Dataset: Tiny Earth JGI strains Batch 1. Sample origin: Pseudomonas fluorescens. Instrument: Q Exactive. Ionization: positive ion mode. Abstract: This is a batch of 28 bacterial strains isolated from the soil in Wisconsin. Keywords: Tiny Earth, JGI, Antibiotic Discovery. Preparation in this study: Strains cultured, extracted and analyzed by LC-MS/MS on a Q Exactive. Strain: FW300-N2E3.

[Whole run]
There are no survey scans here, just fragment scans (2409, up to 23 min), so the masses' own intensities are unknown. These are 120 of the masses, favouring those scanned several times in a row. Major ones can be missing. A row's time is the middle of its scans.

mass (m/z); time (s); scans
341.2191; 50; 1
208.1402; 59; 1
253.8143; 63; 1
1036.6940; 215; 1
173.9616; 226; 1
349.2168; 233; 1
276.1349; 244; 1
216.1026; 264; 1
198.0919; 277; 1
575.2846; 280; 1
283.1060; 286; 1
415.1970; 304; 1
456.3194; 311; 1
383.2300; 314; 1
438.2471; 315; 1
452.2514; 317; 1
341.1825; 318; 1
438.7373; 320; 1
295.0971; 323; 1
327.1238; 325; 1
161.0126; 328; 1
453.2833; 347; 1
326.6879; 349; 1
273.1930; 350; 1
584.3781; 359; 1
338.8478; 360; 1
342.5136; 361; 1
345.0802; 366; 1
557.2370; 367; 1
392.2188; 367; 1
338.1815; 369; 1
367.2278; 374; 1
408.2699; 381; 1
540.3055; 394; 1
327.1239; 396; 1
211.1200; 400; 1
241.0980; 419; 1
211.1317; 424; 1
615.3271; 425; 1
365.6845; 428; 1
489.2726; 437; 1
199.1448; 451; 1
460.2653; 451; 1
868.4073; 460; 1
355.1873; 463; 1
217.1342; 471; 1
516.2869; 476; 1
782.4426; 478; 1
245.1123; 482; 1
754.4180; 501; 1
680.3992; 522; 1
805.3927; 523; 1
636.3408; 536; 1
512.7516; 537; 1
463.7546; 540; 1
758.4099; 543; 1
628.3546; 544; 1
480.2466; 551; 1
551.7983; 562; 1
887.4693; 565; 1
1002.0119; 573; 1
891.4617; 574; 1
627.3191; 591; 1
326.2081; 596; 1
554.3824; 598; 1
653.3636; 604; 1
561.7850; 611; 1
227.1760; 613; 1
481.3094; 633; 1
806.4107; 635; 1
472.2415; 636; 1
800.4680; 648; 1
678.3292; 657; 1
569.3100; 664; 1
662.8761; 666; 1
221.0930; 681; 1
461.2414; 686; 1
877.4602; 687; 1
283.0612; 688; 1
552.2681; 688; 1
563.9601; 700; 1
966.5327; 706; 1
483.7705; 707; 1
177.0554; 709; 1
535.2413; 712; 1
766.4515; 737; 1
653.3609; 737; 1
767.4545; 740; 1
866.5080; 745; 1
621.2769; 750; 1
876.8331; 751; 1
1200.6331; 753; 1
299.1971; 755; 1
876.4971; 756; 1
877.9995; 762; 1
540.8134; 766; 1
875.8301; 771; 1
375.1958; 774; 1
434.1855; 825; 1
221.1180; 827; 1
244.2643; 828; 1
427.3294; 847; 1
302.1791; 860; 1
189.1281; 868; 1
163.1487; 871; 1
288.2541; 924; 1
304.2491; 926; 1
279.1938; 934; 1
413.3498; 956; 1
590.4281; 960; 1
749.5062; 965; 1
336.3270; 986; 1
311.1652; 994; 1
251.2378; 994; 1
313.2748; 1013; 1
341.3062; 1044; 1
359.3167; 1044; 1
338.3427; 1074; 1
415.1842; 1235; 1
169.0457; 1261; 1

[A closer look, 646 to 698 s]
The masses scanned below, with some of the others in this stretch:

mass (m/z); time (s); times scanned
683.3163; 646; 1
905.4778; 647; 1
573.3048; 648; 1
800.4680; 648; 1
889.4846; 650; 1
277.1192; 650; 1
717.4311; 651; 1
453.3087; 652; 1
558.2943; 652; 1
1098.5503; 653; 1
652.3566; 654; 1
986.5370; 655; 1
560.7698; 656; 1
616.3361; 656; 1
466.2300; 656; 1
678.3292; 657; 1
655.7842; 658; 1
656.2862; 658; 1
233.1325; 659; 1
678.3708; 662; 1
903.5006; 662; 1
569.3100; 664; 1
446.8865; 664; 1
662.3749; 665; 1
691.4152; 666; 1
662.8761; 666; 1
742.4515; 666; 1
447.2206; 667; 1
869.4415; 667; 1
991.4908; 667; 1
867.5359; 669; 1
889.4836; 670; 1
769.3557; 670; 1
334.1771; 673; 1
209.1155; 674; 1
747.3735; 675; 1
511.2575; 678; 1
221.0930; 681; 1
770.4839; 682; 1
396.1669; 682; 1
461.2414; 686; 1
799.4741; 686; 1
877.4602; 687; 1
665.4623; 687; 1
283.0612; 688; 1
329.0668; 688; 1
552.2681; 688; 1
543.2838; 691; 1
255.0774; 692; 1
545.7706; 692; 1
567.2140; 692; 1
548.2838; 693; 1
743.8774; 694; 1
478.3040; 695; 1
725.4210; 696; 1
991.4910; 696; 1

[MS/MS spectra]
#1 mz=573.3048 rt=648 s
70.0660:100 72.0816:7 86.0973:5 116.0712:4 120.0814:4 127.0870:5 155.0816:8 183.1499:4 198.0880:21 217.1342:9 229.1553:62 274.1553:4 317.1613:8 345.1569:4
Likely formula C28H40N6O7 ([M+H]+, ion C28H41N6O7+). (p = 0.96).
Peak formulas, by exact mass:
  274.1553 C15H20N3O2+
  229.1553 C11H21N2O3+
  217.1342 C13H17N2O+
  198.0880 C8H12N3O3+
  155.0816 C7H11N2O2+
  127.0870 C6H11N2O+
  120.0814 C8H10N+
  116.0712 C5H10NO2+
  86.0973 C5H12N+
  72.0816 C4H10N+
  70.0660 C4H8N+

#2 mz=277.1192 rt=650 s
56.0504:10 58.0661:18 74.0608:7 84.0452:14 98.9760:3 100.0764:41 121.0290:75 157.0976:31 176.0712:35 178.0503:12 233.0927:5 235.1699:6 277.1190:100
Ion formula C14H17N2O4+; adduct and structure open. (p = 0.96). Likely class: Carboxylic acids and derivatives.
Peak formulas, by exact mass:
  277.1190 precursor
  233.0927 C12H13N2O3+ (C2H4O lost)
  178.0503 C9H8NO3+ (C5H9NO lost)
  176.0712 C10H10NO2+ (C4H7NO2 lost)
  157.0976 C7H13N2O2+ (C7H4O2 lost)
  121.0290 C7H5O2+ (C7H12N2O2 lost)
  100.0764 C5H10NO+ (C9H7NO3 lost)
  84.0452 C4H6NO+ (C10H11NO3 lost)
  74.0608 C3H8NO+
  58.0661 C3H8N+
  56.0504 C3H6N+

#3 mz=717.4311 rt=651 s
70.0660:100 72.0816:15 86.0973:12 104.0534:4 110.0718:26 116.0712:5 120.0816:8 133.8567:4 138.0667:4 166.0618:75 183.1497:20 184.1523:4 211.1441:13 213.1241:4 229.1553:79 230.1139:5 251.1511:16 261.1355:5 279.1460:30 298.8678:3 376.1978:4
Ion formula C35H57N8O8+; adduct and structure open. (p = 0.95).
Peak formulas, by exact mass:
  279.1460 C13H19N4O3+
  261.1355 C13H17N4O2+
  251.1511 C12H19N4O2+
  230.1139 C9H16N3O4+
  229.1553 C11H21N2O3+
  211.1441 C11H19N2O2+
  183.1497 C10H19N2O+
  166.0618 C7H8N3O2+
  138.0667 C6H8N3O+
  120.0816 C8H10N+
  116.0712 C5H10NO2+
  110.0718 C5H8N3+
  86.0973 C5H12N+
  72.0816 C4H10N+
  70.0660 C4H8N+

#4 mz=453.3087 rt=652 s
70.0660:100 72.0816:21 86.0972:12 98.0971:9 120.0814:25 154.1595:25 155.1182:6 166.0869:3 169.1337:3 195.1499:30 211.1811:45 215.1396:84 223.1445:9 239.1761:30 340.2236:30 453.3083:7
Likely formula C23H40N4O5 ([M+H]+, ion C23H41N4O5+). (p = 0.93).
Peak formulas, by exact mass:
  453.3083 precursor
  340.2236 C17H30N3O4+ (C6H11NO lost)
  239.1761 C13H23N2O2+
  223.1445 C12H19N2O2+
  215.1396 C10H19N2O3+
  211.1811 C12H23N2O+
  195.1499 C11H19N2O+
  155.1182 C8H15N2O+
  154.1595 C10H20N+
  120.0814 C8H10N+
  98.0971 C6H12N+
  86.0972 C5H12N+
  72.0816 C4H10N+
  70.0660 C4H8N+

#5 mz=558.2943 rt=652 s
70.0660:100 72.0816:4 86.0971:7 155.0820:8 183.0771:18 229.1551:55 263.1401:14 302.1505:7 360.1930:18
Likely formula C28H39N5O7 ([M+H]+, ion C28H40N5O7+). (p = 0.98).
Peak formulas, by exact mass:
  360.1930 C19H26N3O4+ (C9H14N2O3 lost)
  302.1505 C16H20N3O3+
  263.1401 C14H19N2O3+
  229.1551 C11H21N2O3+
  183.0771 C8H11N2O3+
  155.0820 C7H11N2O2+
  86.0971 C5H12N+
  70.0660 C4H8N+

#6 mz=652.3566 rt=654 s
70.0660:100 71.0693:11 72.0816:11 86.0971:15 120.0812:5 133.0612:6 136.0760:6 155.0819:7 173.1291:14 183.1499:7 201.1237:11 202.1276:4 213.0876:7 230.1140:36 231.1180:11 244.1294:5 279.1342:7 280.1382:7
Fragments with one fitting formula: 173.1291 C8H17N2O2+, 155.0819 C7H11N2O2+, 136.0760 C8H10NO+, 86.0971 C5H12N+. Commonly read as 86.0971 (leucine or isoleucine immonium), though other structures fit.

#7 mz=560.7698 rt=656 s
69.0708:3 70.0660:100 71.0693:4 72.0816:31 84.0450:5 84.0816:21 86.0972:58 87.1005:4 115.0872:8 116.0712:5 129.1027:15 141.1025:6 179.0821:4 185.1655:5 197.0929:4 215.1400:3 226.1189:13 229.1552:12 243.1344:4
Fragments with one fitting formula: 141.1025 C7H13N2O+, 129.1027 C6H13N2O+, 116.0712 C5H10NO2+, 115.0872 C5H11N2O+, 86.0972 C5H12N+, 84.0816 C5H10N+, 84.0450 C4H6NO+. Commonly read as 86.0972 (leucine or isoleucine immonium), 84.0816 (lysine or pipecolate immonium), though other structures fit.

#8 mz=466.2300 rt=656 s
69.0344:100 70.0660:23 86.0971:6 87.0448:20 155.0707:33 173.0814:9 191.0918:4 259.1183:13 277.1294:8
Ion formula C20H36NO11+; adduct and structure open. (p = 1.00). Likely class: Carboxylic acids and derivatives.
Peak formulas, by exact mass:
  277.1294 C12H21O7+ (C8H15NO4 lost)
  259.1183 C12H19O6+
  191.0918 C8H15O5+
  173.0814 C8H13O4+
  155.0707 C8H11O3+
  87.0448 C4H7O2+
  69.0344 C4H5O+

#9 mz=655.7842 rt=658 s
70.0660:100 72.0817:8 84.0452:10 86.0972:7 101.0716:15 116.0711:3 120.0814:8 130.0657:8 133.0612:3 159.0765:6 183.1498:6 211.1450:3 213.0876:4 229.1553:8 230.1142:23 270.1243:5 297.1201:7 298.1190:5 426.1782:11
Fragments with one fitting formula: 130.0657 C9H8N+, 120.0814 C8H10N+, 101.0716 C4H9N2O+, 86.0972 C5H12N+, 84.0452 C4H6NO+.

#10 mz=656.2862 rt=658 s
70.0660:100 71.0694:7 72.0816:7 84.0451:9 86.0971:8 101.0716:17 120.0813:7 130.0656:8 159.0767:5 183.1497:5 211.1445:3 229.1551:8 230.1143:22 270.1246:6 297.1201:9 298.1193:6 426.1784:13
Fragments with one fitting formula: 130.0656 C9H8N+, 120.0813 C8H10N+, 101.0716 C4H9N2O+, 86.0971 C5H12N+, 84.0451 C4H6NO+.

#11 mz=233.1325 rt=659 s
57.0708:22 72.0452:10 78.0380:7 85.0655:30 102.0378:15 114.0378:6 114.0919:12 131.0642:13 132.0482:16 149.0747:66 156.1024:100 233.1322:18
Ion formula C10H21N2O2S+; adduct and structure open. (p = 1.00). Likely class: Carboxylic acids and derivatives.
Peak formulas, by exact mass:
  233.1322 precursor
  156.1024 C8H14NO2+ (C2H7NS lost)
  149.0747 C5H13N2OS+ (C5H8O lost)
  132.0482 C5H10NOS+ (C5H11NO lost)
  131.0642 C5H11N2S+ (C5H10O2 lost)
  114.0919 C6H12NO+ (C4H9NOS lost)
  114.0378 C5H8NS+ (C5H13NO2 lost)
  102.0378 C4H8NS+ (C6H13NO2 lost)
  85.0655 C5H9O+ (C5H12N2OS lost)
  78.0380 C2H8NS+ (C8H13NO2 lost)
  72.0452 C3H6NO+ (C7H15NOS lost)
  57.0708 C4H9+ (C6H12N2O2S lost)

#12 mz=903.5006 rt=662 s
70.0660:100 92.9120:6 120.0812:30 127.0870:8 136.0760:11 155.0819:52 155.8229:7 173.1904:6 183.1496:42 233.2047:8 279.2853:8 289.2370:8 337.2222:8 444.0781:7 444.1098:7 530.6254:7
Likely formula C47H66N8O10 ([M+H]+, ion C47H67N8O10+). (p = 0.90). Likely class: Carboxylic acids and derivatives. A better scan would help confirm this.
Peak formulas, by exact mass:
  183.1496 C10H19N2O+
  173.1904 C11H25O+
  155.0819 C7H11N2O2+
  136.0760 C8H10NO+
  127.0870 C6H11N2O+
  120.0812 C8H10N+
  70.0660 C4H8N+
Candidates for C47H66N8O10 [M+H]+, with the chance of each:
  CCC(C)C(NC(=O)C1CCCN1C(=O)CNC(=O)C1CCCN1C(=O)C(Cc1ccccc1)NC(=O)C1CCCN1C(=O)C(N)Cc1ccc(O)cc1)C(=O)NC(CC(C)C)C(=O)O (in silico): 0.08
  CC(C)CC(NC(=O)C(CC(C)C)NC(=O)C1CCCN1C(=O)CNC(=O)C1CCCN1C(=O)C(Cc1ccccc1)NC(=O)C1CCCN1C(=O)C(N)Cc1ccc(O)cc1)C(=O)O (in silico): 0.03
  none of these: 0.89

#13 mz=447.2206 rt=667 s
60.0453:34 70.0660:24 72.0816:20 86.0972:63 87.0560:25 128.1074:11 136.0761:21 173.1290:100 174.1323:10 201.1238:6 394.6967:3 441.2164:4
Fragments with one fitting formula: 173.1290 C8H17N2O2+, 136.0761 C8H10NO+, 128.1074 C7H14NO+, 87.0560 C3H7N2O+, 86.0972 C5H12N+. Commonly read as 136.0761 (tyrosine immonium), 86.0972 (leucine or isoleucine immonium), though other structures fit.

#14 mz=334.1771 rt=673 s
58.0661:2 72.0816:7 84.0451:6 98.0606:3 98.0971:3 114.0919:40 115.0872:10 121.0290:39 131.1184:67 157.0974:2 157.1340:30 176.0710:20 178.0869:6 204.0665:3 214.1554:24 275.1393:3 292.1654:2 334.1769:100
Likely formula C17H23N3O4 ([M+H]+, ion C17H24N3O4+). (p = 0.96).
Peak formulas, by exact mass:
  334.1769 precursor
  275.1393 C15H19N2O3+ (C2H5NO lost)
  214.1554 C10H20N3O2+ (C7H4O2 lost)
  178.0869 C10H12NO2+ (C7H12N2O2 lost)
  176.0710 C10H10NO2+ (C7H14N2O2 lost)
  157.1340 C8H17N2O+ (C9H7NO3 lost)
  131.1184 C6H15N2O+
  121.0290 C7H5O2+
  115.0872 C5H11N2O+
  114.0919 C6H12NO+
  98.0971 C6H12N+
  98.0606 C5H8NO+
  84.0451 C4H6NO+
  72.0816 C4H10N+
Candidates for C17H23N3O4 [M+H]+, with the chance of each:
  CC(=O)NCCCCNC(=O)C1N=C(c2ccccc2O)OC1C (in silico): 0.18
  none of these: 0.82

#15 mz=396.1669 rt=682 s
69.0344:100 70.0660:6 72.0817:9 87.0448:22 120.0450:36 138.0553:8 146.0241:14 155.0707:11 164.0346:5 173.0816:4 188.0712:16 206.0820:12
Fragments with one fitting formula: 155.0707 C8H11O3+, 138.0553 C7H8NO2+, 87.0448 C4H7O2+.

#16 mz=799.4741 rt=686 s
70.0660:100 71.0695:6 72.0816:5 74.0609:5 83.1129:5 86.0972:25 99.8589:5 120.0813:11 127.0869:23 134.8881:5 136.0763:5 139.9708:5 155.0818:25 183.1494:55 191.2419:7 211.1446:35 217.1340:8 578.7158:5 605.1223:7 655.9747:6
Fragments with one fitting formula: 155.0818 C7H11N2O2+, 136.0763 C8H10NO+, 127.0869 C6H11N2O+, 120.0813 C8H10N+, 86.0972 C5H12N+. Commonly read as 86.0972 (leucine or isoleucine immonium), though other structures fit.

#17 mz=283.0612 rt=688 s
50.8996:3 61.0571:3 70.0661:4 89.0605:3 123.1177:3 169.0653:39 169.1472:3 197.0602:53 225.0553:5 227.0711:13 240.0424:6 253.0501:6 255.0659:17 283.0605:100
Ion formula C16H11O5+; adduct and structure open. (p = 1.00).
Peak formulas, by exact mass:
  283.0605 precursor
  255.0659 C15H11O4+ (CO lost)
  253.0501 C15H9O4+ (CH2O lost)
  240.0424 C14H8O4+•
  227.0711 C14H11O3+ (C2O2 lost)
  225.0553 C14H9O3+ (C2H2O2 lost)
  197.0602 C13H9O2+ (C3H2O3 lost)
  169.0653 C12H9O+ (C4H2O4 lost)

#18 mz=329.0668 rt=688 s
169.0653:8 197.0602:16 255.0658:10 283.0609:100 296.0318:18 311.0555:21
Likely formula C17H12O7 ([M+H]+, ion C17H13O7+). (p = 0.96).
Peak formulas, by exact mass:
  311.0555 C17H11O6+ (H2O lost)
  283.0609 C16H11O5+ (CH2O2 lost)
  255.0658 C15H11O4+ (C2H2O3 lost)
  197.0602 C13H9O2+ (C4H4O5 lost)
  169.0653 C12H9O+ (C5H4O6 lost)

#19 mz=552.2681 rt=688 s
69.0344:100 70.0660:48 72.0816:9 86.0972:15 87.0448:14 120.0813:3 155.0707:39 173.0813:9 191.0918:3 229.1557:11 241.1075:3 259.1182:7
Fragments with one fitting formula: 173.0813 C8H13O4+, 155.0707 C8H11O3+, 87.0448 C4H7O2+, 86.0972 C5H12N+.

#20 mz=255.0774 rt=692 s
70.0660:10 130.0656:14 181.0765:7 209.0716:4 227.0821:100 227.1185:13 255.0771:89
Likely formula C14H10N2O3 ([M+H]+, ion C14H11N2O3+). (p = 0.93).
Peak formulas, by exact mass:
  255.0771 precursor
  227.0821 C13H11N2O2+ (CO lost)
  181.0765 C12H9N2+ (C2H2O3 lost)
  130.0656 C9H8N+ (C5H3NO3 lost)
Candidates for C14H10N2O3 [M+H]+, with the chance of each:
  9H-Pyrido(3,4-b)indole-3-carboxylic acid, 1-acetyl-, CC(=O)c1nc(C(=O)O)cc2c1[nH]c1ccccc12: 0.17
  none of these: 0.83

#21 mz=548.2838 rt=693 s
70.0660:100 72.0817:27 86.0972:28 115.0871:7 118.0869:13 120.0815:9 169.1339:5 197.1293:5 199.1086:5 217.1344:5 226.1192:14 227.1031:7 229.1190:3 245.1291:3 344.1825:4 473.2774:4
Fragments with one fitting formula: 169.1339 C9H17N2O+, 120.0815 C8H10N+, 118.0869 C5H12NO2+, 115.0871 C5H11N2O+, 86.0972 C5H12N+. Commonly read as 86.0972 (leucine or isoleucine immonium), though other structures fit.

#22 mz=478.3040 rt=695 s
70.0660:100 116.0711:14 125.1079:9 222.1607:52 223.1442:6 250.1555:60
Ion formula C24H40N5O5+; adduct and structure open. (p = 0.96). Likely class: Polypeptides.
Peak formulas, by exact mass:
  250.1555 C13H20N3O2+
  223.1442 C12H19N2O2+
  222.1607 C12H20N3O+
  125.1079 C7H13N2+
  116.0711 C5H10NO2+
  70.0660 C4H8N+

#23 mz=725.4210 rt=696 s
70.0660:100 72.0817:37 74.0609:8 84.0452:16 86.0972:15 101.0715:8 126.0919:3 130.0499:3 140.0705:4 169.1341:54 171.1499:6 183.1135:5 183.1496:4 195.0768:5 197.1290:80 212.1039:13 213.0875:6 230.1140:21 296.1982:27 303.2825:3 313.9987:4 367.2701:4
Ion formula C33H57N8O10+; adduct and structure open. (p = 0.93).
Peak formulas, by exact mass:
  367.2701 C18H39O7+
  296.1982 C15H26N3O3+
  230.1140 C9H16N3O4+
  213.0875 C9H13N2O4+
  212.1039 C9H14N3O3+
  197.1290 C10H17N2O2+
  195.0768 C9H11N2O3+
  183.1496 C10H19N2O+
  183.1135 C9H15N2O2+
  171.1499 C9H19N2O+
  169.1341 C9H17N2O+
  101.0715 C4H9N2O+
  86.0972 C5H12N+
  84.0452 C4H6NO+
  74.0609 C3H8NO+
  72.0817 C4H10N+
  70.0660 C4H8N+

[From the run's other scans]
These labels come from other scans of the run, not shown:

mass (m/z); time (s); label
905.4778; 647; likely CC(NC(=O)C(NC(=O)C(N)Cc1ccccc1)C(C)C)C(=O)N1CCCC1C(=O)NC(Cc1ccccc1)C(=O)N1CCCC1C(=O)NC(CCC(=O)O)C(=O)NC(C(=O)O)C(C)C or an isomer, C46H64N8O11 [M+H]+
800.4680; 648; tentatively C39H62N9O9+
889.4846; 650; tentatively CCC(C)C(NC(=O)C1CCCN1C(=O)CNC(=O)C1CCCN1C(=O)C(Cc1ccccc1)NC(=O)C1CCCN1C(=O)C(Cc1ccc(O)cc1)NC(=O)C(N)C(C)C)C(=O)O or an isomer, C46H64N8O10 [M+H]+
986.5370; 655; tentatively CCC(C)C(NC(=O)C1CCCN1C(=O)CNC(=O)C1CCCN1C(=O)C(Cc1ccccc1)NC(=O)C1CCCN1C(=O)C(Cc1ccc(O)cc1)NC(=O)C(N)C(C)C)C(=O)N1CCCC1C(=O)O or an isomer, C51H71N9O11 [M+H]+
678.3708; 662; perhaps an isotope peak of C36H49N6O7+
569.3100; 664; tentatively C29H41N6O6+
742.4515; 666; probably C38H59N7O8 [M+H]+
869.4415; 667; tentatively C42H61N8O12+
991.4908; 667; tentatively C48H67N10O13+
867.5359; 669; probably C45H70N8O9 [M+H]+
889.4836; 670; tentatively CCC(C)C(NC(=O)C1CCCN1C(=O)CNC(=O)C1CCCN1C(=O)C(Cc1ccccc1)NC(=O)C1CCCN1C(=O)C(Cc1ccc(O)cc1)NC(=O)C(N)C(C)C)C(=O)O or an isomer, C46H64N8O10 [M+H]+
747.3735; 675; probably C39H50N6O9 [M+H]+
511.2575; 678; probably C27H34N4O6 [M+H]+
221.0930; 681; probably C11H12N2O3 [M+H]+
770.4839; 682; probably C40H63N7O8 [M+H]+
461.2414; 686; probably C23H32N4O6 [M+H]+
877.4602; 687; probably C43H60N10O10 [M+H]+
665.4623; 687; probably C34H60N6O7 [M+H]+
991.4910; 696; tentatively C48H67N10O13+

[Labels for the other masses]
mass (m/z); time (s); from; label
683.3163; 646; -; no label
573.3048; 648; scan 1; probably C28H40N6O7 [M+H]+
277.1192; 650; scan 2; C14H17N2O4+
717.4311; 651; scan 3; C35H57N8O8+
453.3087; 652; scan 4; probably C23H40N4O5 [M+H]+
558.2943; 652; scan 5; probably C28H39N5O7 [M+H]+
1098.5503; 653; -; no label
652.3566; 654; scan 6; no label
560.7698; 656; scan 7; no label
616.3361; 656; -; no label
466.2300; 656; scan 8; C20H36NO11+
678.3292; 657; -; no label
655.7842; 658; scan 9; no label
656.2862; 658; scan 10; no label
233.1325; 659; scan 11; C10H21N2O2S+
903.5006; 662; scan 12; probably C47H66N8O10 [M+H]+
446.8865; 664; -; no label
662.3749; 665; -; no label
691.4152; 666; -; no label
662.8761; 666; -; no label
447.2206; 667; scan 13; no label
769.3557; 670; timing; probably [M+Na]+ of the molecule that gives 747.3735 (C39H50N6O9)
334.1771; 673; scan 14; probably C17H23N3O4 [M+H]+
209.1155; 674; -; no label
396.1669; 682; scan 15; no label
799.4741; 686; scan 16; no label
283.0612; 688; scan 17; C16H11O5+
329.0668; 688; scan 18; probably C17H12O7 [M+H]+
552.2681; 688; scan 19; no label
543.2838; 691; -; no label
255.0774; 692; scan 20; probably C14H10N2O3 [M+H]+
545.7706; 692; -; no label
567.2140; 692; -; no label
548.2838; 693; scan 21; no label
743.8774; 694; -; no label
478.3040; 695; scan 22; C24H40N5O5+
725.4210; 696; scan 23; C33H57N8O10+

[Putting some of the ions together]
- At 675 s, 2 masses probably come from one molecule, C39H50N6O9: 747.3735 [M+H]+ and 769.3557 [M+Na]+.